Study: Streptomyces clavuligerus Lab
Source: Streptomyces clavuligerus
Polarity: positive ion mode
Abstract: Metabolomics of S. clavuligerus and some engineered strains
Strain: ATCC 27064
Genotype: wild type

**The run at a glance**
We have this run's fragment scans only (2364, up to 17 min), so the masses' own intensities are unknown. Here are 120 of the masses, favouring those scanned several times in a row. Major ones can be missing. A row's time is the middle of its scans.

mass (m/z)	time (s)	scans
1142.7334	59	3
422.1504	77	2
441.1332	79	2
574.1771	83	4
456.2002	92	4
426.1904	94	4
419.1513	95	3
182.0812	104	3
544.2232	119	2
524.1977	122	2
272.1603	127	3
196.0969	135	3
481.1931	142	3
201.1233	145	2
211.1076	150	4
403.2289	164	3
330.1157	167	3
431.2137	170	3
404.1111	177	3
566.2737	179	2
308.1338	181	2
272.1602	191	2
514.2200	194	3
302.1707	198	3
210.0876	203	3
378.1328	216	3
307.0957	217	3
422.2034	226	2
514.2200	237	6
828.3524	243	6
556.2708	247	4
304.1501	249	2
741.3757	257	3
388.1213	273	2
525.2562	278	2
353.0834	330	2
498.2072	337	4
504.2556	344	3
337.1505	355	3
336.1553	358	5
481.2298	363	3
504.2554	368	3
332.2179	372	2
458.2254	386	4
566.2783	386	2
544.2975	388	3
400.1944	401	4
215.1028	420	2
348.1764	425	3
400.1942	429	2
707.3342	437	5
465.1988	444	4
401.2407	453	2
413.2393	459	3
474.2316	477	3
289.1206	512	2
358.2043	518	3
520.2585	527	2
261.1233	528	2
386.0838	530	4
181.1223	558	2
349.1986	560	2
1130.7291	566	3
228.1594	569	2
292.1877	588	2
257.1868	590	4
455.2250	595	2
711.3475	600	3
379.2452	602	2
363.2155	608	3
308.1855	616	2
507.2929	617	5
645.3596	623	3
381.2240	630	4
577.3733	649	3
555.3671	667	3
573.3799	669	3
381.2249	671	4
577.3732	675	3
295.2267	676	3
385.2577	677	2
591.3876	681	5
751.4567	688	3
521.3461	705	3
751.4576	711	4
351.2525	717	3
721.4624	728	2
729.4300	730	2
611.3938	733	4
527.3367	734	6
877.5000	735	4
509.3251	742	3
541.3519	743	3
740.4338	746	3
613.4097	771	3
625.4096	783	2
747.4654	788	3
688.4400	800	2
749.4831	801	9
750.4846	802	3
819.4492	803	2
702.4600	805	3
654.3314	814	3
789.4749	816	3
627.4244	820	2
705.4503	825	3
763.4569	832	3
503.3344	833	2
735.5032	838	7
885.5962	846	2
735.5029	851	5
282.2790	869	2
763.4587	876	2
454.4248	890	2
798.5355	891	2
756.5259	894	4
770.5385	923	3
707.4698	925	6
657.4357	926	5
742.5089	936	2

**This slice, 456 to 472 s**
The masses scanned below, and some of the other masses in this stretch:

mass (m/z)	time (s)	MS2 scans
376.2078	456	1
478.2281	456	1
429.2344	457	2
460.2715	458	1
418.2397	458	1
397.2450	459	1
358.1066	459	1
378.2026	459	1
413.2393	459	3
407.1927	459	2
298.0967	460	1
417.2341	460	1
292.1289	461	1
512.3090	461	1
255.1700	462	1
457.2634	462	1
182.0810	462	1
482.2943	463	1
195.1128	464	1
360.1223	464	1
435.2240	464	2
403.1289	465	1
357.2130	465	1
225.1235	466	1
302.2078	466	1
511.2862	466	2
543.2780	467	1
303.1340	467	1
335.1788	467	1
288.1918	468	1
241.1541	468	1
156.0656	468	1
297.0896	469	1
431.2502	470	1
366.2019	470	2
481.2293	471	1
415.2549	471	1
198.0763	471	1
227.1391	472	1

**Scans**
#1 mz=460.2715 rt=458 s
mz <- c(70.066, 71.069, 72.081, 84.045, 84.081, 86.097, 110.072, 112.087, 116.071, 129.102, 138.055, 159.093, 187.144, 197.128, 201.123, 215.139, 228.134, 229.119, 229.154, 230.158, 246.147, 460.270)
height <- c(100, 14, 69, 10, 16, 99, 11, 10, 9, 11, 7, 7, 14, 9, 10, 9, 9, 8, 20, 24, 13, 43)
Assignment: Small ions: 138.055 C7H8NO2+, 129.102 C6H13N2O+, 116.071 C5H10NO2+, 112.087 C5H10N3+, 110.072 C5H8N3+, 86.097 C5H12N+, 84.081 C5H10N+.

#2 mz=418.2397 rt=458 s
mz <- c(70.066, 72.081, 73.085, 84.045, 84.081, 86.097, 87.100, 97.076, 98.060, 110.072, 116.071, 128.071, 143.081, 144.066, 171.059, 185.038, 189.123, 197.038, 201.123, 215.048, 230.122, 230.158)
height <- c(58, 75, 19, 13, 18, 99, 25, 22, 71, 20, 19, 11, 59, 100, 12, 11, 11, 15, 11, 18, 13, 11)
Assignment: Small ions: 144.066 C6H10NO3+, 143.081 C6H11N2O2+, 128.071 C6H10NO2+, 116.071 C5H10NO2+, 110.072 C5H8N3+, 98.060 C5H8NO+, 97.076 C5H9N2+, 86.097 C5H12N+, 84.081 C5H10N+, 84.045 C4H6NO+.

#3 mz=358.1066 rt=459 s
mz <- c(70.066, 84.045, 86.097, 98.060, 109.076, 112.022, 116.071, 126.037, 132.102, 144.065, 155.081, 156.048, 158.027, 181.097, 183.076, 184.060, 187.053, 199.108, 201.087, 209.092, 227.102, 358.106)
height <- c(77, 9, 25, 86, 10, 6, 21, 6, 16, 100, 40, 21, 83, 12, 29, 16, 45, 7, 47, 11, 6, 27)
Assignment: Tentatively Deacetoxycephalosporin C, CC1=C(C(=O)O)N2C(=O)C(NC(=O)CCCC(N)C(=O)O)C2SC1 (C14H19N3O6S, [M+H]+). Confidence 0.56.
Chance of each structure for C14H19N3O6S [M+H]+:
  Deacetoxycephalosporin C, CC1=C(C(=O)O)N2C(=O)C(NC(=O)CCCC(N)C(=O)O)C2SC1, p=0.56
  CC1=CN2C(=O)C(NC(=O)CCCC(N)C(=O)O)C2SC1C(=O)O, p=0.03
  not listed, p=0.41
Fragment ions:
  358.106 precursor
  227.102 C10H15N2O4+
  209.092 C10H13N2O3+
  201.087 C8H13N2O4+
  199.108 C9H15N2O3+
  187.053 C7H11N2O2S+
  184.060 C8H10NO4+
  183.076 C8H11N2O3+
  181.097 C9H13N2O2+
  158.027 C6H8NO2S+
  156.048 C7H10NOS+
  155.081 C7H11N2O2+
  144.065 C6H10NO3+
  132.102 C6H14NO2+
  126.037 C6H8NS+
  116.071 C5H10NO2+
  112.022 C5H6NS+
  109.076 C6H9N2+
  98.060 C5H8NO+
  86.097 C5H12N+
  84.045 C4H6NO+
  70.066 C4H8N+

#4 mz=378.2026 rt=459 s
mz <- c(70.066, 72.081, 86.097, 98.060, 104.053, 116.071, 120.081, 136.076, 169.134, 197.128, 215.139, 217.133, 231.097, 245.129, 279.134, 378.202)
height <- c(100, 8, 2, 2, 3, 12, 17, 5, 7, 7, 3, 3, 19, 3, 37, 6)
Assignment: Tentative composition C19H28N3O5+. This spectrum alone may not be enough to confirm it. Confidence 0.55.
Fragment ions:
  378.202 precursor
  279.134 C14H19N2O4+ (C5H9NO lost)
  231.097 C9H15N2O5+
  197.128 C10H17N2O2+
  169.134 C9H17N2O+
  136.076 C8H10NO+
  120.081 C8H10N+
  116.071 C5H10NO2+
  72.081 C4H10N+
  70.066 C4H8N+

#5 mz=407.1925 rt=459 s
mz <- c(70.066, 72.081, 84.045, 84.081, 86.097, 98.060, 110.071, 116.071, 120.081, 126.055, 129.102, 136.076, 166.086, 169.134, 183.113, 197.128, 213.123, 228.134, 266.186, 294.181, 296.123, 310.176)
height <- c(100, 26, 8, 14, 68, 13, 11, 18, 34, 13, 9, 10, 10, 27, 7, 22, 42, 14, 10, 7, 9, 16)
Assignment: Tentative composition C19H27N4O6+. This spectrum alone may not be enough to confirm it. Confidence 0.61.
Chance of each structure for C19H26N4O6 [M+H]+:
  Pro-Gln-Tyr, NC(=O)CCC(NC(=O)C1CCCN1)C(=O)NC(Cc1ccc(O)cc1)C(=O)O, p=0.39
  not listed, p=0.61
Fragment ions:
  310.176 C15H24N3O4+ (C4H3NO2 lost)
  294.181 C15H24N3O3+
  266.186 C14H24N3O2+
  228.134 C10H18N3O3+
  213.123 C10H17N2O3+
  197.128 C10H17N2O2+
  183.113 C9H15N2O2+
  169.134 C9H17N2O+
  166.086 C9H12NO2+
  136.076 C8H10NO+
  129.102 C6H13N2O+
  126.055 C6H8NO2+
  120.081 C8H10N+
  116.071 C5H10NO2+
  110.071 C5H8N3+
  98.060 C5H8NO+
  86.097 C5H12N+
  84.081 C5H10N+
  84.045 C4H6NO+
  72.081 C4H10N+
  70.066 C4H8N+

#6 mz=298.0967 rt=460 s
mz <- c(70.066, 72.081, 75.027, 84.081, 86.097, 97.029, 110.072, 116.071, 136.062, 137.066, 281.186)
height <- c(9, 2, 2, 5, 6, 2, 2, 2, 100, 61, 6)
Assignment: Likely 5'-methylthioadenosine, CSCC1OC(n2cnc3c(N)ncnc32)C(O)C1O (C11H15N5O3S, [M+H]+). Confidence 0.78.
Chance of each structure for C11H15N5O3S [M+H]+:
  5'-methylthioadenosine, CSCC1OC(n2cnc3c(N)ncnc32)C(O)C1O, p=0.78
  CSCC1OCC(O)(n2cnc3c(N)ncnc32)C1O, p=0.03
  not listed, p=0.19
Fragment ions:
  136.062 C5H6N5+ protonated adenine
  86.097 C5H12N+
  84.081 C5H10N+
  70.066 C4H8N+

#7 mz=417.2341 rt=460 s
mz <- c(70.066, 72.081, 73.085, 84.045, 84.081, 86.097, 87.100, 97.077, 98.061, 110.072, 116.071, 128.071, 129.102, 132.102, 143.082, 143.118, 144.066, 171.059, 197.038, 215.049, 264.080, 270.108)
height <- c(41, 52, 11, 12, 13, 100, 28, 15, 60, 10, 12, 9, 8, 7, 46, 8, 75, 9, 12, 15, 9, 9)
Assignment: Likely formula C18H32N4O7 ([M+H]+, ion C18H33N4O7+). This scan alone may not settle the call. Confidence 0.93.
Fragment ions:
  270.108 C11H16N3O5+
  144.066 C6H10NO3+
  143.118 C7H15N2O+
  143.082 C6H11N2O2+
  132.102 C6H14NO2+
  129.102 C6H13N2O+
  128.071 C6H10NO2+
  116.071 C5H10NO2+
  110.072 C5H8N3+
  98.061 C5H8NO+
  97.077 C5H9N2+
  86.097 C5H12N+
  84.081 C5H10N+
  84.045 C4H6NO+
  72.081 C4H10N+
  70.066 C4H8N+

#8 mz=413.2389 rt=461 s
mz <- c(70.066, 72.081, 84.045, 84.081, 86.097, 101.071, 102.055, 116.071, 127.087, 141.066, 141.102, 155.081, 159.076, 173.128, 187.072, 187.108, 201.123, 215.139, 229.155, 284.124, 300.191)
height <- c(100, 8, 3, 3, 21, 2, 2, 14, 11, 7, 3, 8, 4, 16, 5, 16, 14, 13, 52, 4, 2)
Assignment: Likely formula C19H32N4O6 ([M+H]+, ion C19H33N4O6+). Confidence 0.78.
Fragment ions:
  284.124 C12H18N3O5+
  229.155 C11H21N2O3+
  215.139 C10H19N2O3+
  201.123 C9H17N2O3+
  187.108 C8H15N2O3+
  187.072 C7H11N2O4+
  173.128 C8H17N2O2+
  155.081 C7H11N2O2+
  141.066 C6H9N2O2+
  127.087 C6H11N2O+
  116.071 C5H10NO2+
  86.097 C5H12N+
  72.081 C4H10N+
  70.066 C4H8N+

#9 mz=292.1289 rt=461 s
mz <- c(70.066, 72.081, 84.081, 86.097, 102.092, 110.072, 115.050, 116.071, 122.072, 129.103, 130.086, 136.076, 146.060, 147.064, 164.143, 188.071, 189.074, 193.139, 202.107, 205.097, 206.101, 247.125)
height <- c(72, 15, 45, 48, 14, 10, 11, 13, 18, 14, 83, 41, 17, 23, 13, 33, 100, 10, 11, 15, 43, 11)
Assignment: Small ions: 136.076 C8H10NO+, 130.086 C6H12NO2+, 129.103 C6H13N2O+, 122.072 C6H8N3+, 116.071 C5H10NO2+, 115.050 C4H7N2O2+, 110.072 C5H8N3+, 102.092 C5H12NO+.

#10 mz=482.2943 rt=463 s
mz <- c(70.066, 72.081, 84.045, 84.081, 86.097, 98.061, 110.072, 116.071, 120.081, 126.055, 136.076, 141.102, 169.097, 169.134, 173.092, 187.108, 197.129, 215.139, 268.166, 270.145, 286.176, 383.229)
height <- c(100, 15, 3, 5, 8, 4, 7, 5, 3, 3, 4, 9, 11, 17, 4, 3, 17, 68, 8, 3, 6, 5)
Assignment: Small ions: 169.134 C9H17N2O+, 169.097 C8H13N2O2+, 141.102 C7H13N2O+, 110.072 C5H8N3+.

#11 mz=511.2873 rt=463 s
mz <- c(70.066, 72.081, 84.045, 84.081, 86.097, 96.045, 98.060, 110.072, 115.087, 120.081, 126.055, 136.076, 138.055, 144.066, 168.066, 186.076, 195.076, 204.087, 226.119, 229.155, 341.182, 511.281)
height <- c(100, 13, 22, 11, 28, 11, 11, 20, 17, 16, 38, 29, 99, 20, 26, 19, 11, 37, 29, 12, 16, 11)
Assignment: Tentative composition C23H39N6O7+. This spectrum alone may not be enough to confirm it. Confidence 0.78.
Fragment ions:
  341.182 C15H25N4O5+
  229.155 C11H21N2O3+
  226.119 C10H16N3O3+
  204.087 C8H14NO5+
  195.076 C9H11N2O3+
  186.076 C8H12NO4+
  168.066 C8H10NO3+
  144.066 C6H10NO3+
  138.055 C7H8NO2+
  136.076 C8H10NO+
  126.055 C6H8NO2+
  120.081 C8H10N+
  115.087 C5H11N2O+
  110.072 C5H8N3+
  98.060 C5H8NO+
  96.045 C5H6NO+
  86.097 C5H12N+
  84.081 C5H10N+
  84.045 C4H6NO+
  72.081 C4H10N+
  70.066 C4H8N+

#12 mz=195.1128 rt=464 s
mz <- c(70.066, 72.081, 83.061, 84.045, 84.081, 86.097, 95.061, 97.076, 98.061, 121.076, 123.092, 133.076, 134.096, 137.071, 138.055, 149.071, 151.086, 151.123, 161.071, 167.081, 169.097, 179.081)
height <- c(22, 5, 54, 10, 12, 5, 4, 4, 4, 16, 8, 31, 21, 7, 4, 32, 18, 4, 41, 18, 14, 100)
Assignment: Tentative composition C10H15N2O2+. Confidence 0.81.
Fragment ions:
  179.081 C9H11N2O2+ (CH4 lost)
  169.097 C8H13N2O2+ (C2H2 lost)
  167.081 C8H11N2O2+ (C2H4 lost)
  161.071 C9H9N2O+
  151.086 C8H11N2O+ (C2H4O lost)
  149.071 C8H9N2O+ (C2H6O lost)
  137.071 C7H9N2O+ (C3H6O lost)
  134.096 C9H12N+ (CH3NO2 lost)
  133.076 C8H9N2+ (C2H6O2 lost)
  123.092 C7H11N2+ (C3H4O2 lost)
  121.076 C7H9N2+ (C3H6O2 lost)
  86.097 C5H12N+
  84.081 C5H10N+
  84.045 C4H6NO+
  83.061 C4H7N2+
  72.081 C4H10N+
  70.066 C4H8N+

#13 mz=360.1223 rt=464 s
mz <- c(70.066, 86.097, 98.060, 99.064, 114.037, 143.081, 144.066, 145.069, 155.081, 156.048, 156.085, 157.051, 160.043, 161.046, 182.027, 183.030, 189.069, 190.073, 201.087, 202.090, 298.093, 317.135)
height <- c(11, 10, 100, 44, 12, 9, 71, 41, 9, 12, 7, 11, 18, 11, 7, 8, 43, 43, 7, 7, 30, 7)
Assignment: Tentatively Isopenicillin N, CC1(C)SC2C(NC(=O)CCCC(N)C(=O)O)C(=O)N2C1C(=O)O or a related isomer (C14H21N3O6S, [M+H]+). Confidence 0.53.
Fragment ions:
  202.090 C9H16NO2S+
  201.087 C8H13N2O4+
  189.069 C7H13N2O2S+
  182.027 C8H8NO2S+
  160.043 C6H10NO2S+
  156.085 C8H14NS+
  156.048 C7H10NOS+
  155.081 C7H11N2O2+
  145.069 C7H13OS+
  144.066 C6H10NO3+
  143.081 C6H11N2O2+
  114.037 C5H8NS+
  98.060 C5H8NO+
  86.097 C5H12N+
  70.066 C4H8N+

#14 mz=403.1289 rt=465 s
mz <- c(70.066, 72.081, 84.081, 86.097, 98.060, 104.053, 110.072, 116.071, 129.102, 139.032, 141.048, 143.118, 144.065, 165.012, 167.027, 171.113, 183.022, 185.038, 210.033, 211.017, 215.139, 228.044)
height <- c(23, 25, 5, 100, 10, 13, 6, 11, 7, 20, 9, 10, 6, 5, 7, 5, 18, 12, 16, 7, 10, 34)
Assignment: Small ions: 171.113 C8H15N2O2+, 144.065 C6H10NO3+, 143.118 C7H15N2O+, 129.102 C6H13N2O+, 116.071 C5H10NO2+, 110.072 C5H8N3+, 98.060 C5H8NO+, 86.097 C5H12N+.

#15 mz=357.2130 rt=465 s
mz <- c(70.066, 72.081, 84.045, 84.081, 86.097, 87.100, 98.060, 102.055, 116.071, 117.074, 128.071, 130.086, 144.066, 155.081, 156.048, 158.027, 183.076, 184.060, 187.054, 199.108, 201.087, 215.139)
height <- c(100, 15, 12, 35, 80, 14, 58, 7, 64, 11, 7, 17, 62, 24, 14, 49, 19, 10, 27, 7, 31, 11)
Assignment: Likely formula C16H28N4O5 ([M+H]+, ion C16H29N4O5+). Confidence 0.81.
Chance of each structure for C16H28N4O5 [M+H]+:
  Gln-Leu-Pro, CC(C)CC(NC(=O)C(N)CCC(N)=O)C(=O)N1CCCC1C(=O)O, p=0.08
  Leu-Gln-Pro, CC(C)CC(N)C(=O)NC(CCC(N)=O)C(=O)N1CCCC1C(=O)O, p=0.08
  Gln-Ile-Pro, CCC(C)C(NC(=O)C(N)CCC(N)=O)C(=O)N1CCCC1C(=O)O, p=0.05
  Ile-Gln-Pro, CCC(C)C(N)C(=O)NC(CCC(N)=O)C(=O)N1CCCC1C(=O)O, p=0.05
  not listed, p=0.74
Fragment ions:
  215.139 C10H19N2O3+
  201.087 C8H13N2O4+
  199.108 C9H15N2O3+
  184.060 C8H10NO4+
  183.076 C8H11N2O3+
  155.081 C7H11N2O2+
  144.066 C6H10NO3+
  130.086 C6H12NO2+
  128.071 C6H10NO2+
  116.071 C5H10NO2+
  102.055 C4H8NO2+
  98.060 C5H8NO+
  86.097 C5H12N+
  84.081 C5H10N+
  84.045 C4H6NO+
  72.081 C4H10N+
  70.066 C4H8N+

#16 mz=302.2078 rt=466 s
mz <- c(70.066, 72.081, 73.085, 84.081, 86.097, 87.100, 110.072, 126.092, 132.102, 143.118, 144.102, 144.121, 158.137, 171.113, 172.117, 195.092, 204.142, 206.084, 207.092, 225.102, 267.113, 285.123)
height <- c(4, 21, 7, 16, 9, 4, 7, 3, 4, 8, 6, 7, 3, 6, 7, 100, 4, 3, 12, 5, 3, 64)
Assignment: Likely formula C14H27N3O4 ([M+H]+, ion C14H28N3O4+). Some main peaks are unassigned, so the spectrum may be mixed.

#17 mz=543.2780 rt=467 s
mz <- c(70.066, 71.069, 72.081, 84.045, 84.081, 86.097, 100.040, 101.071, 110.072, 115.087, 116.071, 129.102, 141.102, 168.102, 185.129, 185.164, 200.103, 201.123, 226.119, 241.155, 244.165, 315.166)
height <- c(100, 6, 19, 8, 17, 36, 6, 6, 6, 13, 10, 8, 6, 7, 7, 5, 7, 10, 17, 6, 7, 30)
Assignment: Tentative composition C23H39N6O9+. This spectrum alone may not be enough to confirm it. Confidence 0.63.
Fragment ions:
  315.166 C13H23N4O5+
  244.165 C11H22N3O3+
  241.155 C12H21N2O3+
  226.119 C10H16N3O3+
  201.123 C9H17N2O3+
  200.103 C8H14N3O3+
  185.164 C10H21N2O+
  185.129 C9H17N2O2+
  168.102 C9H14NO2+
  141.102 C7H13N2O+
  129.102 C6H13N2O+
  116.071 C5H10NO2+
  115.087 C5H11N2O+
  110.072 C5H8N3+
  101.071 C4H9N2O+
  100.040 C4H6NO2+
  86.097 C5H12N+
  84.081 C5H10N+
  84.045 C4H6NO+
  72.081 C4H10N+
  70.066 C4H8N+

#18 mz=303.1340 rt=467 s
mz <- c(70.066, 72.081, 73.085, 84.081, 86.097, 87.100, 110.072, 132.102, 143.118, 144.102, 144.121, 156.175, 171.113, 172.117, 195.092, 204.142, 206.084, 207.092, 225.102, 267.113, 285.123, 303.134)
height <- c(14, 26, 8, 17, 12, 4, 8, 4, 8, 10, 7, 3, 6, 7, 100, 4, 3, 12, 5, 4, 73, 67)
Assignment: Tentatively Aspergillspin B, OCC(O)C(O)CC(O)c1nccc2c1[nH]c1ccccc12 (C16H18N2O4, [M+H]+). Confidence 0.65.
Chance of each structure for C16H18N2O4 [M+H]+:
  Aspergillspin B, OCC(O)C(O)CC(O)c1nccc2c1[nH]c1ccccc12, p=0.65
  not listed, p=0.35
Fragment ions:
  303.134 precursor
  285.123 C16H17N2O3+ (H2O lost)
  225.102 C14H13N2O+ (C2H6O3 lost)
  207.092 C14H11N2+
  195.092 C13H11N2+
  171.113 C8H15N2O2+
  144.102 C7H14NO2+
  132.102 C6H14NO2+
  86.097 C5H12N+
  84.081 C5H10N+
  72.081 C4H10N+
  70.066 C4H8N+

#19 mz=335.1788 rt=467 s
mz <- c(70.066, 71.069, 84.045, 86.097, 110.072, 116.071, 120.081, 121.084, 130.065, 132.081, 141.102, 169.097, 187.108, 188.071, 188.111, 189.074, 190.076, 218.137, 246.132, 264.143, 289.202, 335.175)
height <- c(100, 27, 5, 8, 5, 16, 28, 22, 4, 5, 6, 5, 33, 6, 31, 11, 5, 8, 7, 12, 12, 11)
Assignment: Small ions: 141.102 C7H13N2O+, 120.081 C8H10N+, 116.071 C5H10NO2+, 110.072 C5H8N3+, 86.097 C5H12N+.

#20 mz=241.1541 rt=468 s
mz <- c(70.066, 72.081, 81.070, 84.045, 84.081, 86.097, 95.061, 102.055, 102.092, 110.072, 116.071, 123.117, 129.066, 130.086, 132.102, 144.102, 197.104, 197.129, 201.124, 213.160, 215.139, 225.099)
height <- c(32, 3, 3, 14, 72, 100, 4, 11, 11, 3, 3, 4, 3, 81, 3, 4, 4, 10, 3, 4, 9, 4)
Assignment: Small ions: 130.086 C6H12NO2+, 102.092 C5H12NO+, 102.055 C4H8NO2+, 86.097 C5H12N+.

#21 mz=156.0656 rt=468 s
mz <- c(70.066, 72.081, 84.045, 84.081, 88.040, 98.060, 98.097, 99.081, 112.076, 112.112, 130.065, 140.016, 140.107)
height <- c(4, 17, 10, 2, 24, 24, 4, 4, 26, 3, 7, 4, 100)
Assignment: Composition C7H10NO3+; not identified further. Some main peaks are unassigned, so the spectrum may be mixed.

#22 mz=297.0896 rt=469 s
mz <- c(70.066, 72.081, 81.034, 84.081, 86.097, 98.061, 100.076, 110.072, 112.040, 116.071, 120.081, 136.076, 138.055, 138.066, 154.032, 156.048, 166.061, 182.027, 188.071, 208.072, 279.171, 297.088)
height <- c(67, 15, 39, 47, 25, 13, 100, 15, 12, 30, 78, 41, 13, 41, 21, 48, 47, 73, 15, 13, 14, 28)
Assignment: Small ions: 138.055 C7H8NO2+, 136.076 C8H10NO+, 120.081 C8H10N+, 116.071 C5H10NO2+, 112.040 C5H6NO2+, 100.076 C5H10NO+, 98.061 C5H8NO+.

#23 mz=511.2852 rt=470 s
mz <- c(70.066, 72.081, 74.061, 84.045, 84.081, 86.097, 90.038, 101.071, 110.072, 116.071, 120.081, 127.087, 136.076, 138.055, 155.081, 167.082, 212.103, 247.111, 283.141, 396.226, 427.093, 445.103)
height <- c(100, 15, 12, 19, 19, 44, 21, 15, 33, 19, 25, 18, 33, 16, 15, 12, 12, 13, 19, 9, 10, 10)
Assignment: Small ions: 167.082 C8H11N2O2+, 155.081 C7H11N2O2+, 138.055 C7H8NO2+, 136.076 C8H10NO+, 127.087 C6H11N2O+, 120.081 C8H10N+, 116.071 C5H10NO2+, 110.072 C5H8N3+, 101.071 C4H9N2O+.

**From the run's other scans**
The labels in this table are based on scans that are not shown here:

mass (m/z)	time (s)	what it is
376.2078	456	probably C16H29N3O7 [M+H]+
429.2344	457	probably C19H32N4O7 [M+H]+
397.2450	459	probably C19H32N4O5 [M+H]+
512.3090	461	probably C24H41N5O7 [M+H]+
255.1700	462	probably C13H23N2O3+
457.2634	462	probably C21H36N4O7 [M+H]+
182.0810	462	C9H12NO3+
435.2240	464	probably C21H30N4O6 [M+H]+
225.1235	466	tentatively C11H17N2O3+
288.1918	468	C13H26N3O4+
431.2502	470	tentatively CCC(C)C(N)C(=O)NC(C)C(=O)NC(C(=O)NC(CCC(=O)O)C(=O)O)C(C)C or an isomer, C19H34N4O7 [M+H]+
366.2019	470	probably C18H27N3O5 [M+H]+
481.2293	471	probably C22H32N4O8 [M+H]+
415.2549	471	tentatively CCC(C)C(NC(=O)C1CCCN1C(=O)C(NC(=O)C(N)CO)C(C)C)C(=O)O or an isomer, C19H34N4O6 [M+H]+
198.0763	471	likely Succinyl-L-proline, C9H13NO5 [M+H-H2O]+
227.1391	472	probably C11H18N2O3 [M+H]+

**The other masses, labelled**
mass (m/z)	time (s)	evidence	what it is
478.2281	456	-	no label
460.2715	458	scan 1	no label
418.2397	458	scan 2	no label
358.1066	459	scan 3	tentatively Deacetoxycephalosporin C, C14H19N3O6S [M+H]+
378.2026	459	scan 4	tentatively C19H28N3O5+
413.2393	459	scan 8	probably C19H32N4O6 [M+H]+
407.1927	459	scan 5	tentatively C19H27N4O6+
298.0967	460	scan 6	likely 5'-methylthioadenosine, C11H15N5O3S [M+H]+
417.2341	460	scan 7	probably C18H32N4O7 [M+H]+
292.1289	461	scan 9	no label
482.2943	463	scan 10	no label
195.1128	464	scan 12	tentatively C10H15N2O2+
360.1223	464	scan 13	tentatively Isopenicillin N or an isomer, C14H21N3O6S [M+H]+
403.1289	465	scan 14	no label
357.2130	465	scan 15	probably C16H28N4O5 [M+H]+
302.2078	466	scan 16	probably C14H27N3O4 [M+H]+ (the spectrum may be mixed)
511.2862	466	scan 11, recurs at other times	tentatively C23H39N6O7+ (perhaps background, or a peak's tail)
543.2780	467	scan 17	tentatively C23H39N6O9+
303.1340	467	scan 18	tentatively Aspergillspin B, C16H18N2O4 [M+H]+
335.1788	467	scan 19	no label
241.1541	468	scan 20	no label
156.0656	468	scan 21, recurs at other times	probably C7H10NO3+ (the spectrum may be mixed) (perhaps background, or a peak's tail)
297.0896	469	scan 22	no label